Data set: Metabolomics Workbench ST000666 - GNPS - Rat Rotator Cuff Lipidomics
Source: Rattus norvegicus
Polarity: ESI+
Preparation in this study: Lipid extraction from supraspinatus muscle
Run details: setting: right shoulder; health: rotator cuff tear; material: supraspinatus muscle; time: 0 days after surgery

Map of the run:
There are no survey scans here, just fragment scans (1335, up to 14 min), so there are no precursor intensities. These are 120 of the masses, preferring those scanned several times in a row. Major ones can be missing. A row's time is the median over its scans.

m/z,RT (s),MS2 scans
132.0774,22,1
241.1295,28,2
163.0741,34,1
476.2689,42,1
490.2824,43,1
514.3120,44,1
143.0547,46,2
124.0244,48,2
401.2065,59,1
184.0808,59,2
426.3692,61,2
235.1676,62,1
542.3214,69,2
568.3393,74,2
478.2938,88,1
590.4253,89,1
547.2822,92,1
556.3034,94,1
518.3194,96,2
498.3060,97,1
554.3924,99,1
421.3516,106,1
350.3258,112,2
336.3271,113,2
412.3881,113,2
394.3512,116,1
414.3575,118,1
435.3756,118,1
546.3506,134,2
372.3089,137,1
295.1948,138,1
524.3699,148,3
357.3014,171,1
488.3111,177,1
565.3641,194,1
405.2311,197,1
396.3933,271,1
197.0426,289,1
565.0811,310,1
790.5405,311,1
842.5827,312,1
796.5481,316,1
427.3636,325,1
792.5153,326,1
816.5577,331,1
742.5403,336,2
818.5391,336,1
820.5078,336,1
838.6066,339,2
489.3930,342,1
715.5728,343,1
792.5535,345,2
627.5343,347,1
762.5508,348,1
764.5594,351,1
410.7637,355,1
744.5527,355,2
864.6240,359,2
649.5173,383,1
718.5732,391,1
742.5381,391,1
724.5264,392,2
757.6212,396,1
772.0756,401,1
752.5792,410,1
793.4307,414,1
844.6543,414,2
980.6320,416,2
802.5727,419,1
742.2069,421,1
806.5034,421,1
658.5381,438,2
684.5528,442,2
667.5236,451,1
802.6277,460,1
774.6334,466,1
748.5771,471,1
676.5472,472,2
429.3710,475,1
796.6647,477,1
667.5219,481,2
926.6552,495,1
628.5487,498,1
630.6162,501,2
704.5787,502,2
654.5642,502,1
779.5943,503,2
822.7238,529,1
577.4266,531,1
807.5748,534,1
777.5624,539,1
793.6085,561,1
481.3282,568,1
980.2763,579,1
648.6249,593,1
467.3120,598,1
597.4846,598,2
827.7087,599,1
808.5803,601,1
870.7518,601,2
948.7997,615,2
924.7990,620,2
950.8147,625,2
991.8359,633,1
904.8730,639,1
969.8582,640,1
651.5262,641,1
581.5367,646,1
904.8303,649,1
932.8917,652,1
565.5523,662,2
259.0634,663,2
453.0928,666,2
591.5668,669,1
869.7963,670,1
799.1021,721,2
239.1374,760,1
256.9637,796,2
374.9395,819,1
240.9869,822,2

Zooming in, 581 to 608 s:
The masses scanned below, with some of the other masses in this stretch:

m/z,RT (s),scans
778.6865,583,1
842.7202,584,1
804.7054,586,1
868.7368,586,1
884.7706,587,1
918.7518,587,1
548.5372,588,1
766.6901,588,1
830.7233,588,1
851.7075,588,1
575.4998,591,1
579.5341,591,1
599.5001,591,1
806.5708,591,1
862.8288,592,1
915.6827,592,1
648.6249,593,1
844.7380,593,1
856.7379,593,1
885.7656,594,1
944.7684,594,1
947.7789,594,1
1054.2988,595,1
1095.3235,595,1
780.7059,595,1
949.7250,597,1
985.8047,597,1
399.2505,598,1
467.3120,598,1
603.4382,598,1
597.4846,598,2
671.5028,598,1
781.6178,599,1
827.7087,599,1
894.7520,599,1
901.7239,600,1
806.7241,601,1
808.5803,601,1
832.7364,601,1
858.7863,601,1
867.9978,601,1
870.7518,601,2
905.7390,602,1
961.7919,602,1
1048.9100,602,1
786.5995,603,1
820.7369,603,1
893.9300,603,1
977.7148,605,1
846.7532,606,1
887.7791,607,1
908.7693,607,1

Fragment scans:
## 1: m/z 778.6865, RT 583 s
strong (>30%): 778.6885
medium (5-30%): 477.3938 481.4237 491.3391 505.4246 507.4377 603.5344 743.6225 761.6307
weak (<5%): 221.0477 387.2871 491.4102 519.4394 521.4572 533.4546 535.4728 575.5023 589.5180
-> triacylglycerol; TG 45:2; C48H88O6; [M+NH4]+. Sum composition; the individual chains are not resolved.
Annotated peaks: 778.6885 C48H92NO6+ precursor | 603.5344 C39H71O4+ (C9H21NO2 lost) | 589.5180 C38H69O4+ (C10H23NO2 lost) | 575.5023 C37H67O4+ | 535.4728 C34H63O4+ | 533.4546 C34H61O4+ | 521.4572 C33H61O4+ | 519.4394 C33H59O4+ | 505.4246 C32H57O4+ | 491.4102 C31H55O4+ | 481.4237 C30H57O4+ | 477.3938 C30H53O4+

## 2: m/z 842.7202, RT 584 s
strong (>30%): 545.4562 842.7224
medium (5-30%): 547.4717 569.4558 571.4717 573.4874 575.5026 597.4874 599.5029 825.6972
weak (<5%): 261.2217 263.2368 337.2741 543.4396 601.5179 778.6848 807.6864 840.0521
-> [M+NH4]+ of TG 50:5, C53H92O6 (rule-based lipid annotation). Sum composition; the individual chains are not resolved.
Annotated peaks: 842.7224 C53H96NO6+ precursor | 825.6972 C53H93O6+ (NH3 lost) | 807.6864 C53H91O5+ (H2O + NH3 lost) | 601.5179 C39H69O4+ | 599.5029 C39H67O4+ | 597.4874 C39H65O4+ | 575.5026 C37H67O4+ | 573.4874 C37H65O4+ | 571.4717 C37H63O4+ | 569.4558 C37H61O4+ | 547.4717 C35H63O4+ | 545.4562 C35H61O4+ | 543.4396 C35H59O4+ | 337.2741 C21H37O3+ | 261.2217 C18H29O+

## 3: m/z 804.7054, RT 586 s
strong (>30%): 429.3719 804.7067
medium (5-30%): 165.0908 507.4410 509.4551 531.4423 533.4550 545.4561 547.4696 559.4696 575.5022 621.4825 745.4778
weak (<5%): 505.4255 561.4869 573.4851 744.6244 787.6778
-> Level 3: TG 47:3 | C50H90O6 | [M+NH4]+.
Annotated peaks: 804.7067 C50H94NO6+ precursor | 787.6778 C50H91O6+ (NH3 lost) | 575.5022 C37H67O4+ | 573.4851 C37H65O4+ | 561.4869 C36H65O4+ | 559.4696 C36H63O4+ | 547.4696 C35H63O4+ | 545.4561 C35H61O4+ | 533.4550 C34H61O4+ | 531.4423 C34H59O4+ | 509.4551 C32H61O4+ | 507.4410 C32H59O4+ | 505.4255 C32H57O4+ | 429.3719 C29H49O2+ | 165.0908 C10H13O2+

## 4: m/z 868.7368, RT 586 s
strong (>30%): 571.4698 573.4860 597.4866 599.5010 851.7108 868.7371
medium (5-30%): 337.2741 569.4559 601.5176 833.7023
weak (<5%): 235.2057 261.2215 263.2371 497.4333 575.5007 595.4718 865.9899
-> [M+NH4]+ of TG 52:6, C55H94O6 (rule-based lipid annotation).
Annotated peaks: 868.7371 C55H98NO6+ precursor | 851.7108 C55H95O6+ (NH3 lost) | 833.7023 C55H93O5+ (H2O + NH3 lost) | 601.5176 C39H69O4+ | 599.5010 C39H67O4+ | 597.4866 C39H65O4+ | 595.4718 C39H63O4+ | 573.4860 C37H65O4+ | 571.4698 C37H63O4+ | 569.4559 C37H61O4+ | 337.2741 C21H37O3+ | 263.2371 C18H31O+ | 261.2215 C18H29O+

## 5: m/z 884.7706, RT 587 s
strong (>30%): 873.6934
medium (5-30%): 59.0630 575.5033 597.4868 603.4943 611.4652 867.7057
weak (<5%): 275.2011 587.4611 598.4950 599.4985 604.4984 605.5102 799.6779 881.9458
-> Ion formula probably C56H102NO6+.

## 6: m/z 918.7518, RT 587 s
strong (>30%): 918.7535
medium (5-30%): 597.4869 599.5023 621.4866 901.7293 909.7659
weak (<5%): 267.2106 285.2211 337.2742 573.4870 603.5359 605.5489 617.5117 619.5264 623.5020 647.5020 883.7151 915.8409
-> triacylglycerol; TG 56:9; C59H96O6; [M+NH4]+.
Annotated peaks: 918.7535 C59H100NO6+ precursor | 901.7293 C59H97O6+ (NH3 lost) | 883.7151 C59H95O5+ (H2O + NH3 lost) | 647.5020 C43H67O4+ | 623.5020 C41H67O4+ | 621.4866 C41H65O4+ | 617.5117 C39H69O5+ | 605.5489 C39H73O4+ | 599.5023 C39H67O4+ | 597.4869 C39H65O4+ | 573.4870 C37H65O4+ | 337.2742 C21H37O3+ | 285.2211 C20H29O+

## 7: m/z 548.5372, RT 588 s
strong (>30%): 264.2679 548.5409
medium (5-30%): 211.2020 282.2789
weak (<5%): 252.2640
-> Composition C36H70NO2+; not identified further. (p = 0.99). Class: Sphingolipids.
Annotated peaks: 548.5409 C36H70NO2+ precursor | 282.2789 C18H36NO+ | 264.2679 C18H34N+

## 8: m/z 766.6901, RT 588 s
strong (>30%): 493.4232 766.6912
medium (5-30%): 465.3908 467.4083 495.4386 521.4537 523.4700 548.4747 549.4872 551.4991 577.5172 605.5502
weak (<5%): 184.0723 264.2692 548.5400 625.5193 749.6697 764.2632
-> Lipid: TG 44:1 (C47H88O6, [M+NH4]+).
Annotated peaks: 766.6912 C47H92NO6+ precursor | 605.5502 C39H73O4+ (C8H19NO2 lost) | 577.5172 C37H69O4+ (C10H23NO2 lost) | 549.4872 C35H65O4+ | 548.5400 C36H70NO2+ | 523.4700 C33H63O4+ | 495.4386 C31H59O4+ | 493.4232 C31H57O4+ | 467.4083 C29H55O4+ | 264.2692 C18H34N+

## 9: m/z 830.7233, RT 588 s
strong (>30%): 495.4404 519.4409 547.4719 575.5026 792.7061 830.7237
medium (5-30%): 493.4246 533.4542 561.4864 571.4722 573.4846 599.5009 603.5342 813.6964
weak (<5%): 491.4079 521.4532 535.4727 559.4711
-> Composition C52H96NO6+; not identified further. (p = 0.97). Class: Glycerolipids.
Annotated peaks: 830.7237 C52H96NO6+ precursor | 813.6964 C52H93O6+ (NH3 lost) | 792.7061 C49H94NO6+ (C3H2 lost) | 603.5342 C39H71O4+ | 599.5009 C39H67O4+ | 575.5026 C37H67O4+ | 571.4722 C37H63O4+ | 561.4864 C36H65O4+ | 559.4711 C36H63O4+ | 547.4719 C35H63O4+ | 535.4727 C34H63O4+ | 533.4542 C34H61O4+ | 519.4409 C33H59O4+ | 495.4404 C31H59O4+ | 493.4246 C31H57O4+ | 491.4079 C31H55O4+

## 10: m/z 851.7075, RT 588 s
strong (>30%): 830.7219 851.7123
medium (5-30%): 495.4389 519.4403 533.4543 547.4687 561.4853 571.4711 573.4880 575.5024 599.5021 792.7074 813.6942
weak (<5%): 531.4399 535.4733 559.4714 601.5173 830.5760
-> Comes out with scan 4, and the two masses fit one molecule, C55H94O6, as [M+NH4]+ there and [M+H]+ here. The ion is then C55H95O6+.

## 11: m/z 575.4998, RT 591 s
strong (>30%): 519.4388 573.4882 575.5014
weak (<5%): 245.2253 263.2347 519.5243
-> Losses from the precursor: C4H8 to 519.4388. Candidate ion formulas, none certain: C37H67O4+, score 0.36; C35H68NaO4+, score 0.11.

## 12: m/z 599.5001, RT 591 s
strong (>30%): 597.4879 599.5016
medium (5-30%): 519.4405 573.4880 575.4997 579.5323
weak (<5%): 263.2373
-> Candidate ion formulas, none certain: C37H68NaO4+, score 0.13.

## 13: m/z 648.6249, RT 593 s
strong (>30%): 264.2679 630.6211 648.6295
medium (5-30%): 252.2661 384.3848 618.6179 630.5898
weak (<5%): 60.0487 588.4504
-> C42H82NO3+; most likely C42H81NO3 as [M+H]+. No structure assigned. (p = 0.98). Class: Sphingolipids.
Annotated peaks: 648.6295 C42H82NO3+ precursor | 630.6211 C42H80NO2+ (H2O lost) | 618.6179 C41H80NO2+ (CH2O lost) | 384.3848 C24H50NO2+ | 264.2679 C18H34N+

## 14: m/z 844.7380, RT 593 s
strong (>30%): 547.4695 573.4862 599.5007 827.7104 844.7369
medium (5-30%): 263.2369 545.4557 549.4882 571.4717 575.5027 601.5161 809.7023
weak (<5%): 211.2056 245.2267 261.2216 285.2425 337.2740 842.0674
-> [M+NH4]+ of TG 50:4, C53H94O6 (rule-based lipid annotation). Only the total of carbons and double bonds is known.
Annotated peaks: 844.7369 C53H98NO6+ precursor | 827.7104 C53H95O6+ (NH3 lost) | 809.7023 C53H93O5+ (H2O + NH3 lost) | 601.5161 C39H69O4+ | 599.5007 C39H67O4+ | 575.5027 C37H67O4+ | 573.4862 C37H65O4+ | 571.4717 C37H63O4+ | 549.4882 C35H65O4+ | 547.4695 C35H63O4+ | 545.4557 C35H61O4+ | 263.2369 C18H31O+

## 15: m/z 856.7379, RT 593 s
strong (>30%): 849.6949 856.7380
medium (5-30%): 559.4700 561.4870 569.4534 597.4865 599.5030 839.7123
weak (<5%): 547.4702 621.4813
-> Composition C54H98NO6+; not identified further. Some main peaks are unassigned, so the spectrum may be mixed.

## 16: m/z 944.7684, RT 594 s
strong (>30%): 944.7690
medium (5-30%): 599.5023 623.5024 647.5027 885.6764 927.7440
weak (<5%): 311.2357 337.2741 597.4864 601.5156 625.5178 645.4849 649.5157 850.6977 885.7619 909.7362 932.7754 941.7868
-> triacylglycerol; TG 58:10; C61H98O6; [M+NH4]+. Only the total of carbons and double bonds is known.
Annotated peaks: 944.7690 C61H102NO6+ precursor | 927.7440 C61H99O6+ (NH3 lost) | 850.6977 C54H92NO6+ (C7H10 lost) | 649.5157 C43H69O4+ | 647.5027 C43H67O4+ | 645.4849 C43H65O4+ | 625.5178 C41H69O4+ | 623.5024 C41H67O4+ | 599.5023 C39H67O4+ | 597.4864 C39H65O4+ | 337.2741 C21H37O3+ | 311.2357 C22H31O+

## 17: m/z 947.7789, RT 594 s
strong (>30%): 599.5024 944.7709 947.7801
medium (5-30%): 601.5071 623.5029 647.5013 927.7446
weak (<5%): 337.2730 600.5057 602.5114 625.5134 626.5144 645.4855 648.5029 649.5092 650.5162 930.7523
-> Ion formula probably C60H103N2O6+. This ion alone may not settle the call.

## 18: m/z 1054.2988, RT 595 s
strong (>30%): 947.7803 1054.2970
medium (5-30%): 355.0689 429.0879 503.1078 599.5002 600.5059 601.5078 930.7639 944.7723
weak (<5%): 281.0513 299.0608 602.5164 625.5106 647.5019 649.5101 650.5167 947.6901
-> Reads as siloxane background ion. A better scan would help confirm this. (p = 0.93)

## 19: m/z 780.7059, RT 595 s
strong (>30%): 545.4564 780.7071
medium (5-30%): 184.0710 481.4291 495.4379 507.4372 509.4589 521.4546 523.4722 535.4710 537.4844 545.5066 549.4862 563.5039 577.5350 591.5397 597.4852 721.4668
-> triacylglycerol; TG 45:1; C48H90O6; [M+NH4]+.
Annotated peaks: 780.7071 C48H94NO6+ precursor | 563.5039 C36H67O4+ | 549.4862 C35H65O4+ | 535.4710 C34H63O4+ | 523.4722 C33H63O4+ | 521.4546 C33H61O4+ | 509.4589 C32H61O4+

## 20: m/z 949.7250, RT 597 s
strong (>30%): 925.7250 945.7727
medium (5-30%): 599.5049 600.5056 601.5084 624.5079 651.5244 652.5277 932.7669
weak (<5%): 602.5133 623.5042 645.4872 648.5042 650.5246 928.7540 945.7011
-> Comes out with scan 16, and together they fit one molecule, C61H98O6, as [M+NH4]+ there and [M+Na]+ here. So this ion is probably C61H98NaO6+.

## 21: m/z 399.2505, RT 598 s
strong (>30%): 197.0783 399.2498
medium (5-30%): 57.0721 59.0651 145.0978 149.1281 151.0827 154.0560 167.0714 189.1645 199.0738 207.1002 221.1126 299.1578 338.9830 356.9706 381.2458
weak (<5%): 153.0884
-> Ion formula probably C18H40O7P+.

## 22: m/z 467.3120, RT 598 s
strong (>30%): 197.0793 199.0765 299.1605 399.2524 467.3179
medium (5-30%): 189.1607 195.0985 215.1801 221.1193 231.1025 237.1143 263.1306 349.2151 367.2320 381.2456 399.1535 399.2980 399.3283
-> Losses from the precursor: C5H8 to 399.2524.

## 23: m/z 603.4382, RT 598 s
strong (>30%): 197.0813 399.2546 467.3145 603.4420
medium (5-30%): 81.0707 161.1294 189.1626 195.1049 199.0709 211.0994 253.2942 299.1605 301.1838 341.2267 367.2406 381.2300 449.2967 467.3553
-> Ion formula probably C38H60NaO4+. (p = 0.54).
Annotated peaks: 603.4420 C38H60NaO4+ precursor | 399.2546 C25H35O4+ | 299.1605 C17H24NaO3+ | 197.0813 C10H13O4+ | 81.0707 C6H9+

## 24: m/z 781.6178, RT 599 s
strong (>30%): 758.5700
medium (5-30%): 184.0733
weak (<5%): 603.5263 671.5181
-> Ion formula probably C43H87N2NaO6P+. Some main peaks are unassigned, so the spectrum may be mixed.

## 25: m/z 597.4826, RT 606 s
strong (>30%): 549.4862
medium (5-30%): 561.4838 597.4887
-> Candidate ion formulas, none certain: C34H65N2O6+, score 0.15.

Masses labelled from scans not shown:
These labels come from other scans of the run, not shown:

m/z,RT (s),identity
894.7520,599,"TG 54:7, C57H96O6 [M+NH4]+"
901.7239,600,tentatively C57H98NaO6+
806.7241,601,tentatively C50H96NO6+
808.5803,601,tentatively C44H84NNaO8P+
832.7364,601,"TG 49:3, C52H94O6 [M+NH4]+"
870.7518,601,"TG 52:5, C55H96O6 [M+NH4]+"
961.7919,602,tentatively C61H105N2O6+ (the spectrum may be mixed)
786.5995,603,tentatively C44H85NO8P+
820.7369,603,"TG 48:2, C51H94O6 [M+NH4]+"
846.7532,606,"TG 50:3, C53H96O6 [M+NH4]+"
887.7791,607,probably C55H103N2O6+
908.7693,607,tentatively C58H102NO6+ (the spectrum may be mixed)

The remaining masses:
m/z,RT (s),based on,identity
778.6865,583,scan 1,"TG 45:2, C48H88O6 [M+NH4]+"
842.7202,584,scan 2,"TG 50:5, C53H92O6 [M+NH4]+"
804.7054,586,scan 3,"TG 47:3, C50H90O6 [M+NH4]+"
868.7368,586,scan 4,"TG 52:6, C55H94O6 [M+NH4]+"
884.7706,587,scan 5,tentatively C56H102NO6+
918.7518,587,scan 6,"TG 56:9, C59H96O6 [M+NH4]+"
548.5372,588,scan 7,C36H70NO2+
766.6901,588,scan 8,"TG 44:1, C47H88O6 [M+NH4]+"
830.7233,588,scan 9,C52H96NO6+
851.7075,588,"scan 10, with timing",probably [M+H]+ of the molecule that gives 868.7368 (TG 52:6)
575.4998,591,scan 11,unknown
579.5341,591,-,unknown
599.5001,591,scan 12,unknown
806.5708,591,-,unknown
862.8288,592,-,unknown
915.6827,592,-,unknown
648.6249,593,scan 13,probably C42H81NO3 [M+H]+
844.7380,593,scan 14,"TG 50:4, C53H94O6 [M+NH4]+"
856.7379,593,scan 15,probably C54H98NO6+ (the spectrum may be mixed)
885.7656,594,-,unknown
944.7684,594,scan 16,"TG 58:10, C61H98O6 [M+NH4]+"
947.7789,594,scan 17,tentatively C60H103N2O6+
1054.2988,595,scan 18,probably a siloxane background ion
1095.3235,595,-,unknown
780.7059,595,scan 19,"TG 45:1, C48H90O6 [M+NH4]+"
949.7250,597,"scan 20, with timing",probably [M+Na]+ of the molecule that gives 944.7684 (TG 58:10)
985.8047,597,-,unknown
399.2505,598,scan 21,tentatively C18H40O7P+
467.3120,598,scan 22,unknown
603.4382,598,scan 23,tentatively C38H60NaO4+
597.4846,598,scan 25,unknown
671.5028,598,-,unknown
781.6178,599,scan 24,tentatively C43H87N2NaO6P+ (the spectrum may be mixed)
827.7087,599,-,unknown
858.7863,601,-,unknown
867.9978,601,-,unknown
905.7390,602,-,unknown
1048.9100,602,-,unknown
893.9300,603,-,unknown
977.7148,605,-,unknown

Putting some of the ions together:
- At 586 s, 2 masses probably come from one molecule, TG 52:6 (C55H94O6): 868.7368 [M+NH4]+ and 851.7075 [M+H]+.
- At 594 s, 2 masses probably come from one molecule, TG 58:10 (C61H98O6): 944.7684 [M+NH4]+ and 949.7250 [M+Na]+.